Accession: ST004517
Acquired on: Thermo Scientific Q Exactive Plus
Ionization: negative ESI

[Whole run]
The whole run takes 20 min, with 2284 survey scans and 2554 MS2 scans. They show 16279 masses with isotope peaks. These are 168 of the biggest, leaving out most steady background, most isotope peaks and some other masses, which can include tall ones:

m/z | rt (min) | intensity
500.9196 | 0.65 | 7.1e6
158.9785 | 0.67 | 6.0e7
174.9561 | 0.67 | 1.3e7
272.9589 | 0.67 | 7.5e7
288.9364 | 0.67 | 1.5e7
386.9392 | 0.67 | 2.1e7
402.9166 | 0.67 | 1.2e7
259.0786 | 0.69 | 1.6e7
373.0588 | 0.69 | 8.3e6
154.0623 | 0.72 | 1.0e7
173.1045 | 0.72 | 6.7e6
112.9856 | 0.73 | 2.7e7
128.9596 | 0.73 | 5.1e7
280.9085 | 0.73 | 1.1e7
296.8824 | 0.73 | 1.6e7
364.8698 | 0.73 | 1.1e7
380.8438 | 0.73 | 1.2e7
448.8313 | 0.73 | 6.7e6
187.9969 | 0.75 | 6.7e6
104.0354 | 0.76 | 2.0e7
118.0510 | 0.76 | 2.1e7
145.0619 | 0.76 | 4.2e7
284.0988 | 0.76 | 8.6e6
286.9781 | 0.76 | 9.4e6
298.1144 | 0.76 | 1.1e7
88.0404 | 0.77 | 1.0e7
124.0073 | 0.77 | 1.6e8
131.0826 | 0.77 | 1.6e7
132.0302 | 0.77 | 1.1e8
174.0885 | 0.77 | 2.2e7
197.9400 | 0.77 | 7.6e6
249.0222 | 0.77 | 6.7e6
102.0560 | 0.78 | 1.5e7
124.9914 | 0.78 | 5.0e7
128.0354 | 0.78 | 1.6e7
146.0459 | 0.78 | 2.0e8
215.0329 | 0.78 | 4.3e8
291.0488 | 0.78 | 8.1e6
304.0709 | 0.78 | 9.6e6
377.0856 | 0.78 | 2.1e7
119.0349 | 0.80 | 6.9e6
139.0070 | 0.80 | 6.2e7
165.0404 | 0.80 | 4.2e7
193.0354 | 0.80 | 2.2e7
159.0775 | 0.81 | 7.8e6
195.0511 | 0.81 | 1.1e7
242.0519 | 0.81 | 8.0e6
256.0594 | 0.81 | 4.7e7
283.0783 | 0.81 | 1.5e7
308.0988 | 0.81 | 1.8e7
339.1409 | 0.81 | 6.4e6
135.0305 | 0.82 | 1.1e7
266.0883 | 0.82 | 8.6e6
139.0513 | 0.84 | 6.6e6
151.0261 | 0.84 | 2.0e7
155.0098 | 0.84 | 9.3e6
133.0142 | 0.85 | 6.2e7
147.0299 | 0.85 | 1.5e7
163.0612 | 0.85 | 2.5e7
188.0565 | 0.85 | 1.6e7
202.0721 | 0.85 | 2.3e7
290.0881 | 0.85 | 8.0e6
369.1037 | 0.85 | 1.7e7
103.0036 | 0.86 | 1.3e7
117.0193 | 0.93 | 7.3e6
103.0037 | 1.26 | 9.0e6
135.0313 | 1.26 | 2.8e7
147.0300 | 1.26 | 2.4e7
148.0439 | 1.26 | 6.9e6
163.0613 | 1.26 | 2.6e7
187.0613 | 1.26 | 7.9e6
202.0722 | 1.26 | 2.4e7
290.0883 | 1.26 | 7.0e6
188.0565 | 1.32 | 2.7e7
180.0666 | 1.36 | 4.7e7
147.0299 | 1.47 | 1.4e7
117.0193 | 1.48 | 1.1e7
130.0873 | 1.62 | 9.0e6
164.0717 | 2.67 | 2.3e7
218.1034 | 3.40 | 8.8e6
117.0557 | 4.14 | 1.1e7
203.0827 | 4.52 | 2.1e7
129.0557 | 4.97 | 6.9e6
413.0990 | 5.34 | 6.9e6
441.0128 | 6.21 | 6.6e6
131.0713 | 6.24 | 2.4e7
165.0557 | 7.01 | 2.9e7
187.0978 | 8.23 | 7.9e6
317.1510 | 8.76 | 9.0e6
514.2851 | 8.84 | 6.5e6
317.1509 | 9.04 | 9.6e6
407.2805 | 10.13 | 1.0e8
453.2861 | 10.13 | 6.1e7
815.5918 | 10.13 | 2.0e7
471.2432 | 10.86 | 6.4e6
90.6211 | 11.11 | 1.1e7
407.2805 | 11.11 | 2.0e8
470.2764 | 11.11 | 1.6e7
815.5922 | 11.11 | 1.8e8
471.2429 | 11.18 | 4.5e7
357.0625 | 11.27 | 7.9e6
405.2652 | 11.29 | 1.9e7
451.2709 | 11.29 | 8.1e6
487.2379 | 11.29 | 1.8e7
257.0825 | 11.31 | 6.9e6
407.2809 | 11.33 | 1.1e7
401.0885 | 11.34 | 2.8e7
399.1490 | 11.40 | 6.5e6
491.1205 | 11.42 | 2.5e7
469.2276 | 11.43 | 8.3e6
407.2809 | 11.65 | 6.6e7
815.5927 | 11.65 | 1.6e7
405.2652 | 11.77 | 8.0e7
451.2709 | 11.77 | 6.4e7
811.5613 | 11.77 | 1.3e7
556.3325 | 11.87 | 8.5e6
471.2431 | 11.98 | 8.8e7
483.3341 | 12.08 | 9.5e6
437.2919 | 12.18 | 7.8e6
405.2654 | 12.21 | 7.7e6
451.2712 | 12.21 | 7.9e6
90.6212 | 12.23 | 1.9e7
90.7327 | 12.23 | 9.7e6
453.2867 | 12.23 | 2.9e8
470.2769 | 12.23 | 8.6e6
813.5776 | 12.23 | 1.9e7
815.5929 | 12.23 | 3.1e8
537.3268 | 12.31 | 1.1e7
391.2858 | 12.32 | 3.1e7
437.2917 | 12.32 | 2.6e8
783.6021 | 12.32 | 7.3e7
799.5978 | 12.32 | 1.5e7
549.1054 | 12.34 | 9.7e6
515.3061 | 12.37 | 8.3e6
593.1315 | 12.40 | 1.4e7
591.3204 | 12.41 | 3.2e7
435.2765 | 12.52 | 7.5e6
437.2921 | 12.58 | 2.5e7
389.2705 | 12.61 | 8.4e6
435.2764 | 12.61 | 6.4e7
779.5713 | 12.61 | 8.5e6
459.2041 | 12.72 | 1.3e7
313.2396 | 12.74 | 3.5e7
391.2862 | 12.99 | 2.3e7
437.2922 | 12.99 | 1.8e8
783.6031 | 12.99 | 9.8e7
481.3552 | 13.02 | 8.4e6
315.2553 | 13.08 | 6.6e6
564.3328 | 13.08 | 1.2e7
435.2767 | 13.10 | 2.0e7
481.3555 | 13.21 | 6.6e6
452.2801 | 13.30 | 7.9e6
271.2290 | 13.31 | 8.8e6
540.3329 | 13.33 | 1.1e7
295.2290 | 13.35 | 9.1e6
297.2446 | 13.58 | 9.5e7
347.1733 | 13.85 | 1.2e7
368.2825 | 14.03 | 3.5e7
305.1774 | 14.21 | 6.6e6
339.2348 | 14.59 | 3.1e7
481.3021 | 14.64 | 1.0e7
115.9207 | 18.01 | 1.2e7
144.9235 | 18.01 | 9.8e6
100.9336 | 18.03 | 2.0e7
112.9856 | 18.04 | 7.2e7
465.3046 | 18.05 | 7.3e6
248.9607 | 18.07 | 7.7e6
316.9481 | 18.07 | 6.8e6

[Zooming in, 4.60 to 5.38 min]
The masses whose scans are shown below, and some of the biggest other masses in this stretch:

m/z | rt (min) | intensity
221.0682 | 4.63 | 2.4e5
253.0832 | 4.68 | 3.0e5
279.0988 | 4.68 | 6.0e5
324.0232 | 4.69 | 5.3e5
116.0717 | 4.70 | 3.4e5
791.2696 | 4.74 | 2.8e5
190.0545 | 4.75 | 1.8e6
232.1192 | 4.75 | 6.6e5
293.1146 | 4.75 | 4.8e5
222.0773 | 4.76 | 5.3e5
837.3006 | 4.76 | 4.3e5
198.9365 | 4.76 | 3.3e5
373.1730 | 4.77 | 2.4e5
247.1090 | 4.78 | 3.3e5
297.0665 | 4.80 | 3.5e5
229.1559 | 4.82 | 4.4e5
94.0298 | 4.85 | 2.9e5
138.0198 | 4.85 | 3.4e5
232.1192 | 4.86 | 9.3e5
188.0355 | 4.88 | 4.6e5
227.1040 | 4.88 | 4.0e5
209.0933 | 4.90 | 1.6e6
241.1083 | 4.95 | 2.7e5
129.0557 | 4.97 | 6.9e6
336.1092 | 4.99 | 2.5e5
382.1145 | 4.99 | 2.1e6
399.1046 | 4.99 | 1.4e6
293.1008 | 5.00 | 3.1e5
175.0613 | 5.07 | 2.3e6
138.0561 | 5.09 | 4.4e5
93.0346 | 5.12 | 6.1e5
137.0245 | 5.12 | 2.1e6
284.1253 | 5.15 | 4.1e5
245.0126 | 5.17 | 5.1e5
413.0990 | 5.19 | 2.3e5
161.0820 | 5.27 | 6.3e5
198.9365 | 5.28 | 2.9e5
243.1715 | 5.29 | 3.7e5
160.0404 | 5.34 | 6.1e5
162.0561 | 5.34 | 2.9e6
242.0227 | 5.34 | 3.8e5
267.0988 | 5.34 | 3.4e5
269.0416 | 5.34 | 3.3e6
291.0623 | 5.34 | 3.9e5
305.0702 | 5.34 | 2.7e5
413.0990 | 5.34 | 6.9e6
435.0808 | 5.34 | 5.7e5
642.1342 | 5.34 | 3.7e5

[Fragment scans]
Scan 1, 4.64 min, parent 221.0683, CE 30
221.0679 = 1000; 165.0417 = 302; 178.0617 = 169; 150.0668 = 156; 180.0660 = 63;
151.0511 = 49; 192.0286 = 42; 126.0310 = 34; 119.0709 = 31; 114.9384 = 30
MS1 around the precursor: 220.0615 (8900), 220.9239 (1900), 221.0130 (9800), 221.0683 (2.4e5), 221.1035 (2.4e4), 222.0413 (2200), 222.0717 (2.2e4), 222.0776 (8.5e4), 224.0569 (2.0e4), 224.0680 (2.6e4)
The ion is C9H9N4O3-. (p = 0.99).
Peak assignments: 126.0310 = C4H4N3O2- (C5H5NO lost); 150.0668 = C7H8N3O- (C2HNO2 lost); 151.0511 = C7H7N2O2- (C2H2N2O lost); 165.0417 = C6H5N4O2- (C3H4O lost); 178.0617 = C8H8N3O2- (HNCO lost); 180.0660 = C7H8N4O2-•; 192.0286 = C7H4N4O3-•; 221.0679 = C9H9N4O3- (precursor)

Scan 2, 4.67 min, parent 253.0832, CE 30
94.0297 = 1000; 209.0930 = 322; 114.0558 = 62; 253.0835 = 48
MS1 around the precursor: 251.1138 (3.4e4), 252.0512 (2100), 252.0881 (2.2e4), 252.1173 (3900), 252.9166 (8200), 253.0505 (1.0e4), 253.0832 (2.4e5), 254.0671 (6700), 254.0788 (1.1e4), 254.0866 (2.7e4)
C11H13N2O5-; most likely C11H14N2O5 as [M-H]-. No structure assigned. (p = 0.95). Likely class: Carboxylic acids and derivatives.
Peak assignments: 94.0297 = C5H4NO-; 114.0558 = C5H8NO2-; 209.0930 = C10H13N2O3- (CO2 lost); 253.0835 = C11H13N2O5- (precursor)

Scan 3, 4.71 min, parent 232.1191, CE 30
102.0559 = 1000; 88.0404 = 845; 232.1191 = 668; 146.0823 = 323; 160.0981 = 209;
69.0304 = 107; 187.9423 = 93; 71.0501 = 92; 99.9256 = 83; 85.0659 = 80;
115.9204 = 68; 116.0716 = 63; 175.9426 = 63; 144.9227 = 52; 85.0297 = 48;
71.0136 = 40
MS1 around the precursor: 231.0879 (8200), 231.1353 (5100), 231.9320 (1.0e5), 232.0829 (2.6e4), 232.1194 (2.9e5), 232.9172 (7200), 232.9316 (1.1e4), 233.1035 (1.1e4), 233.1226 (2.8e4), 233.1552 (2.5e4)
C10H18NO5-; most likely C10H19NO5 as [M-H]-. No structure assigned. (p = 0.97).
Ranked candidates for C10H19NO5 [M-H]-: 0.45 CC(O)C(C)(C)C(O)C(=O)NCCC(=O)O; 0.04 CC(C)(CCO)C(O)C(=O)NCCC(=O)O; 0.03 COCC(C)(C)C(O)C(=O)NCCC(=O)O; 0.48 other
Peak assignments: 71.0136 = C3H3O2-; 71.0501 = C4H7O-; 85.0297 = C4H5O2-; 85.0659 = C5H9O-; 88.0404 = C3H6NO2-; 102.0559 = C4H8NO2-; 116.0716 = C5H10NO2-; 146.0823 = C6H12NO3- (C4H6O2 lost); 160.0981 = C7H14NO3- (C3H4O2 lost); 232.1191 = C10H18NO5- (precursor)

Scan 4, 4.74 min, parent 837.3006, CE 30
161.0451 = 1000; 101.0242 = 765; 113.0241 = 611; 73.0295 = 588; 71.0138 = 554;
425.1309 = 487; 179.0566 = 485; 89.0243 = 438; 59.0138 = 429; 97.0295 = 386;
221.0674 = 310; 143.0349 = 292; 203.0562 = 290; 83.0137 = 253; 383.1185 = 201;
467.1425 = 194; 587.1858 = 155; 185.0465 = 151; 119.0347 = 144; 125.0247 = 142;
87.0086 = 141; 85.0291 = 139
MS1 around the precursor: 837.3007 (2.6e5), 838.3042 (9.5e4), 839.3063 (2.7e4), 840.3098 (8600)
Not annotated.

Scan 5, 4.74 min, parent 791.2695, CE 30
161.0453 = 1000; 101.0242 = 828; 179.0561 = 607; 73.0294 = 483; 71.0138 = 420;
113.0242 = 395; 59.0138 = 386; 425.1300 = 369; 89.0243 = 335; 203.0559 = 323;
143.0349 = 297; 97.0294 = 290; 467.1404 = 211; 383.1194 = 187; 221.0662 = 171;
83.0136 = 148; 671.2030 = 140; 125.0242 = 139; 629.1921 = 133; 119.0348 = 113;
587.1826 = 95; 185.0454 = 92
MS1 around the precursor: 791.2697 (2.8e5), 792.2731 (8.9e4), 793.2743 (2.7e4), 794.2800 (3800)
Not annotated.

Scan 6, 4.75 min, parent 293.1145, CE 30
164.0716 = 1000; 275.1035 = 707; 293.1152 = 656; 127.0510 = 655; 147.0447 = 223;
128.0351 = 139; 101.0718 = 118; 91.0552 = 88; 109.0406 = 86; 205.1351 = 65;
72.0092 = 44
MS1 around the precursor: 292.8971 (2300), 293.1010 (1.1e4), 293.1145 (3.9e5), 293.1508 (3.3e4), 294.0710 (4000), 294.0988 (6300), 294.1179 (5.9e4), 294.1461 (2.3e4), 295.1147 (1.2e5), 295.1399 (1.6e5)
The ion is C14H17N2O5-. (p = 1.00).
Peak assignments: 72.0092 = C2H2NO2-; 91.0552 = C7H7-; 101.0718 = C4H9N2O-; 109.0406 = C5H5N2O-; 127.0510 = C5H7N2O2-; 128.0351 = C5H6NO3-; 147.0447 = C9H7O2-; 164.0716 = C9H10NO2-; 205.1351 = C12H17N2O- (C2O4 lost); 275.1035 = C14H15N2O4- (H2O lost); 293.1152 = C14H17N2O5- (precursor)

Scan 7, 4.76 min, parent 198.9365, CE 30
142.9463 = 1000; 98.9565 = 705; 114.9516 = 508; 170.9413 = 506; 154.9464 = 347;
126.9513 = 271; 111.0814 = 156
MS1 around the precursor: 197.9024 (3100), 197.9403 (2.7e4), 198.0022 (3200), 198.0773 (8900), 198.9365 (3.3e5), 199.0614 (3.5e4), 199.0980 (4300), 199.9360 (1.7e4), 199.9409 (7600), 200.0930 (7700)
Reads as inorganic or metal-containing ion. (p = 0.80)

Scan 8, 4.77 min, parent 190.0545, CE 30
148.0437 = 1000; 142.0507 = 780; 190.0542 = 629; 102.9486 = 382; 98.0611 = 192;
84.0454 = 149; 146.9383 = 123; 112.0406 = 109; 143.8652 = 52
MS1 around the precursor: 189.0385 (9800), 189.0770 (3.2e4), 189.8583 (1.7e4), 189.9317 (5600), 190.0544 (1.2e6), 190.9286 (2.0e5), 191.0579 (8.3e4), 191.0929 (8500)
[M-H]- of N-acetyl-dl-methionine (C7H13NO3S); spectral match. CSCCC(NC(C)=O)C(=O)O.
Peak assignments: 84.0454 = C4H6NO-; 98.0611 = C5H8NO- (C2H4O2S lost); 112.0406 = C5H6NO2- (C2H6OS lost); 142.0507 = C6H8NO3- (CH4S lost); 148.0437 = C5H10NO2S- (C2H2O lost); 190.0542 = C7H12NO3S- (precursor)

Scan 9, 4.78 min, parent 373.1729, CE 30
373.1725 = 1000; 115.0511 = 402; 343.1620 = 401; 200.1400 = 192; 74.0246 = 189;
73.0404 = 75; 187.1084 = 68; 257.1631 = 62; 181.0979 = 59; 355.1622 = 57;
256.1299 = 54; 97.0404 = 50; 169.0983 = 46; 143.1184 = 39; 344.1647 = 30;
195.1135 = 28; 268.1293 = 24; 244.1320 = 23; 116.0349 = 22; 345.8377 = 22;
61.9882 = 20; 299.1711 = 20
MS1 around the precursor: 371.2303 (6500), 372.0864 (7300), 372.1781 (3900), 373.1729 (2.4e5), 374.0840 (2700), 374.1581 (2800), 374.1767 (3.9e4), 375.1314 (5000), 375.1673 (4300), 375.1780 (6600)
C15H25N4O7-; most likely C15H26N4O7 as [M-H]-. No structure assigned. (p = 0.99).
Peak assignments: 73.0404 = C2H5N2O-; 74.0246 = C2H4NO2-; 97.0404 = C4H5N2O-; 115.0511 = C4H7N2O2-; 116.0349 = C4H6NO3-; 143.1184 = C7H15N2O-; 169.0983 = C8H13N2O2-; 181.0979 = C9H13N2O2-; 187.1084 = C8H15N2O3-; 195.1135 = C10H15N2O2-; 200.1400 = C9H18N3O2-; 256.1299 = C11H18N3O4-; 268.1293 = C12H18N3O4-; 299.1711 = C13H23N4O4- (C2H2O3 lost); 343.1620 = C14H23N4O6- (CH2O lost); 355.1622 = C15H23N4O6- (H2O lost); 373.1725 = C15H25N4O7- (precursor)

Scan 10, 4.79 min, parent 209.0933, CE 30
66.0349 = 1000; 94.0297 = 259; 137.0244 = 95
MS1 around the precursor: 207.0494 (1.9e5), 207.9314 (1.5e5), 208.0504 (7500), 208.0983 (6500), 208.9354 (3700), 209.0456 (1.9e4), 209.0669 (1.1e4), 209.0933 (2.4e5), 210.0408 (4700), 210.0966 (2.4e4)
C10H13N2O3-; most likely C10H14N2O3 as [M-H]-. No structure assigned. (p = 0.97).
Ranked candidates for C10H14N2O3 [M-H]-: 0.40 3-methyl-2-(1H-pyrrole-2-carbonylamino)butanoic acid, CC(C)C(NC(=O)c1ccc[nH]1)C(=O)O; 0.05 1-(6-hydroxy-3-pyridyl)-4-(methylamino)butan-1-one, CNCCCC(=O)c1ccc(O)nc1O; 0.03 CC(C)C(N)C(=O)n1cccc1C(=O)O (in silico); 0.52 other
Peak assignments: 66.0349 = C4H4N-; 94.0297 = C5H4NO-; 137.0244 = C7H5O3- (C3H8N2 lost)

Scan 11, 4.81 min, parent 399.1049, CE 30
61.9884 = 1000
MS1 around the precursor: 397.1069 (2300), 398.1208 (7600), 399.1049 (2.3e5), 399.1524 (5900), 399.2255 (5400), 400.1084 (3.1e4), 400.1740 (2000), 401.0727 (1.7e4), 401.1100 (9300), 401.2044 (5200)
Formula candidates: C16H19N2O10- 0.83.

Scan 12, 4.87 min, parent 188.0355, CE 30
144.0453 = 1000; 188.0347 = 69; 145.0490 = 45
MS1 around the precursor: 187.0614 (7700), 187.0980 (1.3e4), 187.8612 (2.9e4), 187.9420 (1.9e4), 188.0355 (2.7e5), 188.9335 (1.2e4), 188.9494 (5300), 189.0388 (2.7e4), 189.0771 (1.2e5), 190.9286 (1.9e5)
C10H6NO3-; most likely C10H7NO3 as [M-H]-. No structure assigned. (p = 0.99).
Ranked candidates for C10H7NO3 [M-H]-: 0.17 Kynurenic acid, O=C(O)c1cc(=O)c2ccccc2[nH]1; 0.83 other
Peak assignments: 144.0453 = C9H6NO- (CO2 lost); 188.0347 = C10H6NO3- (precursor)

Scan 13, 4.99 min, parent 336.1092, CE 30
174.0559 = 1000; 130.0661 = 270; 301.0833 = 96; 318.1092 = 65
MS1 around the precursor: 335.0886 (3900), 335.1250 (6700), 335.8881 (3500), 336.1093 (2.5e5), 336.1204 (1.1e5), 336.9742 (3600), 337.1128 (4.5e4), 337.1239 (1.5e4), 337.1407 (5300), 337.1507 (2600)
The ion is C16H18NO7-. (p = 1.00).
Peak assignments: 130.0661 = C9H8N-; 174.0559 = C10H8NO2-

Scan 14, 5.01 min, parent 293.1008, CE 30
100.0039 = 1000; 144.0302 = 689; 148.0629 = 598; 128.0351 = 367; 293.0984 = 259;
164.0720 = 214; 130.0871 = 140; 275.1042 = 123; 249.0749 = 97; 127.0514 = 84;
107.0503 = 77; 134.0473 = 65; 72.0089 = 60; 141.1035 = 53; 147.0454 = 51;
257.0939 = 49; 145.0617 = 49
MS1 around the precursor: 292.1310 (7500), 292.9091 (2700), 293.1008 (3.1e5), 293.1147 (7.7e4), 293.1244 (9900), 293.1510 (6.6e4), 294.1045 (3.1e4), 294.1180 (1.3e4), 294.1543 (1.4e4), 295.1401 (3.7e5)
The ion is C11H13N6O4-. (p = 0.91).
Peak assignments: 72.0089 = C2H2NO2-; 100.0039 = C3H2NO3-; 107.0503 = C7H7O-; 127.0514 = C5H7N2O2-; 128.0351 = C5H6NO3-; 134.0473 = C5H4N5-; 144.0302 = C5H6NO4-; 145.0617 = C5H9N2O3-; 148.0629 = C6H6N5-; 249.0749 = C9H9N6O3- (C2H4O lost); 293.0984 = C11H13N6O4- (precursor)

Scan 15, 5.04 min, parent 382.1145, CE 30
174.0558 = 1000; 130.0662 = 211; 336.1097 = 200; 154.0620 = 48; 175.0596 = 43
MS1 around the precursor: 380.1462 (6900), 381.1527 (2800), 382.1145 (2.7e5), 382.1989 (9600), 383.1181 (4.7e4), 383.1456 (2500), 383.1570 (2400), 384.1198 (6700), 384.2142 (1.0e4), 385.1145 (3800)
Comes out with scan 13, and together they fit one molecule, C16H19NO7, as [M-H]- there and [M+HCOO]- here. That would make the ion C17H20NO9-.
Peak assignments: 130.0662 = C9H8N-; 174.0558 = C10H8NO2-; 336.1097 = C16H18NO7- (CH2O2 lost)

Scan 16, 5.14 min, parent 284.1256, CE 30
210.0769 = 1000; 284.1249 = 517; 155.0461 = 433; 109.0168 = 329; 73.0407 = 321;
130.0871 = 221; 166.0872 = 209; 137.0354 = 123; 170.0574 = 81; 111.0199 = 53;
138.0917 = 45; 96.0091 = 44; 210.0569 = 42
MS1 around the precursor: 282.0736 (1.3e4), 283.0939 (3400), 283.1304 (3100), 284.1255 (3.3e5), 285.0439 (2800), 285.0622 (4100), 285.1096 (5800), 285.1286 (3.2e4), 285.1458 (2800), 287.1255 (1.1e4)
Tentative composition C12H18N3O5-. (p = 0.51).
Peak assignments: 73.0407 = C2H5N2O-; 96.0091 = C4H2NO2-; 109.0168 = C5H3NO2-•; 130.0871 = C6H12NO2-; 137.0354 = C6H5N2O2-; 138.0917 = C8H12NO-; 155.0461 = C6H7N2O3-; 166.0872 = C9H12NO2-; 170.0574 = C6H8N3O3-; 210.0769 = C10H12NO4- (C2H6N2O lost); 284.1249 = C12H18N3O5- (precursor)

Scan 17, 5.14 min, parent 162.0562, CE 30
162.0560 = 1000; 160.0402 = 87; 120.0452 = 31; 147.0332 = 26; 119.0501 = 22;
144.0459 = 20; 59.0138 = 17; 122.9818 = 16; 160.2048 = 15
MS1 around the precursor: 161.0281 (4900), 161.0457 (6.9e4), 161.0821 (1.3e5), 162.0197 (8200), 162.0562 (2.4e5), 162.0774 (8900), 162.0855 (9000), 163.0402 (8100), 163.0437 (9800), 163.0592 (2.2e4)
The ion is C9H8NO2-.

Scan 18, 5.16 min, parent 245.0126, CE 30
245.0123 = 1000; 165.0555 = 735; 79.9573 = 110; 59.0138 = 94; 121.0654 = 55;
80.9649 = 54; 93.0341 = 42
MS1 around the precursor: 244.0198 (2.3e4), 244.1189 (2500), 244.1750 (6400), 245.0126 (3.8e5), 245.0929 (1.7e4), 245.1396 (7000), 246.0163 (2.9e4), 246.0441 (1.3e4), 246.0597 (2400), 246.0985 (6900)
C9H9O6S-; most likely C9H10O6S as [M-H]-. No structure assigned. (p = 0.97).
Ranked candidates for C9H10O6S [M-H]-: 0.13 2-[4-(sulfooxy)phenyl]propanoic acid, CC(C(=O)O)c1ccc(OS(=O)(=O)O)cc1; 0.12 3-[4-(sulfooxy)phenyl]propanoic acid, O=C(O)CCc1ccc(OS(=O)(=O)O)cc1; 0.11 3-(3-Hydroxyphenyl)propionic acid sulfate, O=C(O)CCc1cccc(OS(=O)(=O)O)c1; 0.64 other
Peak assignments: 59.0138 = C2H3O2-; 80.9649 = HO3S-; 93.0341 = C6H5O-; 121.0654 = C8H9O-; 165.0555 = C9H9O3- (SO3 lost); 245.0123 = C9H9O6S- (precursor)

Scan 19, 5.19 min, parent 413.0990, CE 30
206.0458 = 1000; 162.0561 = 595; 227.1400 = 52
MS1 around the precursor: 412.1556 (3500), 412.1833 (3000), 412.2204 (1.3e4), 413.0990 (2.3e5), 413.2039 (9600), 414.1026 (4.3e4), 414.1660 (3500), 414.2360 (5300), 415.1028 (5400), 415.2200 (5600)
Tentative composition C20H17N2O8-. (p = 0.75).
Peak assignments: 162.0561 = C9H8NO2-; 206.0458 = C10H8NO4-

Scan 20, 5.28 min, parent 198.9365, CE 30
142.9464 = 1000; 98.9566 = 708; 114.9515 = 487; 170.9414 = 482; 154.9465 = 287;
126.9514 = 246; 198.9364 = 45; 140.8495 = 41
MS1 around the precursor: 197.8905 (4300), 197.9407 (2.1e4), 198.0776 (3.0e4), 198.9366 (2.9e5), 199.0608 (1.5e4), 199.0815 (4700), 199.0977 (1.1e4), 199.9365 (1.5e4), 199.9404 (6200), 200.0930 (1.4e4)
Reads as inorganic or metal-containing ion. (p = 0.80)

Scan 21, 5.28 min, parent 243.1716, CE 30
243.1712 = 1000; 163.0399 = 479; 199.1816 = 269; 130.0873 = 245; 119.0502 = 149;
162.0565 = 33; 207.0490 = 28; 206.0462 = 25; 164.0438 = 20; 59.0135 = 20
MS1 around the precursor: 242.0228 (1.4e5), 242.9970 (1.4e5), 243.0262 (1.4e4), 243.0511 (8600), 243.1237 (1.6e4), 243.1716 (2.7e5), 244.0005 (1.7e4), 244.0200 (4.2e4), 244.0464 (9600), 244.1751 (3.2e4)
C12H23N2O3-; most likely C12H24N2O3 as [M-H]-. No structure assigned. (p = 0.97).
Ranked candidates for C12H24N2O3 [M-H]-: 0.10 H-Leu-Ile-OH, CCC(C)C(NC(=O)C(N)CC(C)C)C(=O)O; 0.06 Isoleucylisoleucine, CCC(C)C(N)C(=O)NC(C(=O)O)C(C)CC; 0.05 H-Ile-Leu-OH, CCC(C)C(N)C(=O)NC(CC(C)C)C(=O)O; 0.04 Leucylleucine, CC(C)CC(N)C(=O)NC(CC(C)C)C(=O)O; 0.75 other
Peak assignments: 59.0135 = C2H3O2-; 119.0502 = C8H7O-; 130.0873 = C6H12NO2-; 199.1816 = C11H23N2O- (CO2 lost); 243.1712 = C12H23N2O3- (precursor)

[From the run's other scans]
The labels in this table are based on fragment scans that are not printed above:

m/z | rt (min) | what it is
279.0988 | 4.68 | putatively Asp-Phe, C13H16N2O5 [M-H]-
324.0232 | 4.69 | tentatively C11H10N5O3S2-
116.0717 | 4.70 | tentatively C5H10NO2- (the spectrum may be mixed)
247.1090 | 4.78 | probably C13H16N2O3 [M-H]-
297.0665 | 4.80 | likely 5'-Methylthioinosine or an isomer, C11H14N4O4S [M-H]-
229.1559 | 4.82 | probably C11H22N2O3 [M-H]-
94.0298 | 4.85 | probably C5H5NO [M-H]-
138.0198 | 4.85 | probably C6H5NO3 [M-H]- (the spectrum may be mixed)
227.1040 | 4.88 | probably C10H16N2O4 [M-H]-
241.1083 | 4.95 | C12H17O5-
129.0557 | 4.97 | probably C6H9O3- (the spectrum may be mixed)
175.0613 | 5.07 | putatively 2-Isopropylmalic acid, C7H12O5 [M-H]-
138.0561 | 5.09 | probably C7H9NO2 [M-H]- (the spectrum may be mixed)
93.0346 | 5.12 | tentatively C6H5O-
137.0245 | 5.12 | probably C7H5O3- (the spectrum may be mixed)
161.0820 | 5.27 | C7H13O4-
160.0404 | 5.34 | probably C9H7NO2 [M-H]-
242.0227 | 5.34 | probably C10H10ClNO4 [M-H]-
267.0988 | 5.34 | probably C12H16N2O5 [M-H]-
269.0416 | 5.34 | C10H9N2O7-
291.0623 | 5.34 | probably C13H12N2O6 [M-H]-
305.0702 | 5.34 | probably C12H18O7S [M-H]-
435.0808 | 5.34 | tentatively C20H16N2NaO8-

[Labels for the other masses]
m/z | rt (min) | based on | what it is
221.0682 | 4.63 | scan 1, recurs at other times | C9H9N4O3- (perhaps background, or a peak's tail)
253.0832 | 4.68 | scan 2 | probably C11H14N2O5 [M-H]-
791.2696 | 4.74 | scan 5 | unknown
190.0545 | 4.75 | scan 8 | putatively N-acetyl-dl-methionine, C7H13NO3S [M-H]-
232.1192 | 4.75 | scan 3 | probably C10H19NO5 [M-H]-
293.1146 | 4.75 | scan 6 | C14H17N2O5-
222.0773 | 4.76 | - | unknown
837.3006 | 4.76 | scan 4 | unknown
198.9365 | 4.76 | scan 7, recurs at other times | probably an inorganic or metal-containing ion (perhaps background, or a peak's tail)
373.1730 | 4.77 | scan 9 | probably C15H26N4O7 [M-H]-
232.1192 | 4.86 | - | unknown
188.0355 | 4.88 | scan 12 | probably C10H7NO3 [M-H]-
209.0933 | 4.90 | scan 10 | probably C10H14N2O3 [M-H]-
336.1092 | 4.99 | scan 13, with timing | probably [M-H]- of the molecule that gives 382.1145 (C16H19NO7)
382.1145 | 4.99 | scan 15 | C17H20NO9-, which with 336.1092 and 399.1046 fits [M+HCOO]- of C16H19NO7
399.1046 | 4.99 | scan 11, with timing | probably [M+NO3]- of the molecule that gives 382.1145 (C16H19NO7)
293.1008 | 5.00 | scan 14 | C11H13N6O4-
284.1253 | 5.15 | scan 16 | tentatively C12H18N3O5-
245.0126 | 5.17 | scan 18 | probably C9H10O6S [M-H]-
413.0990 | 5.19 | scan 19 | tentatively C20H17N2O8-
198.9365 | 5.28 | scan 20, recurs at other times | probably an inorganic or metal-containing ion (perhaps background, or a peak's tail)
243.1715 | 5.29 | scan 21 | probably C12H24N2O3 [M-H]-
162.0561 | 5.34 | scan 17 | probably C9H8NO2-
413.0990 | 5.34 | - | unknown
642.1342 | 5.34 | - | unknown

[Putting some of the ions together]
- At 4.99 min, 3 masses probably come from one molecule, C16H19NO7: 382.1145 [M+HCOO]-, 336.1092 [M-H]- and 399.1046 [M+NO3]-.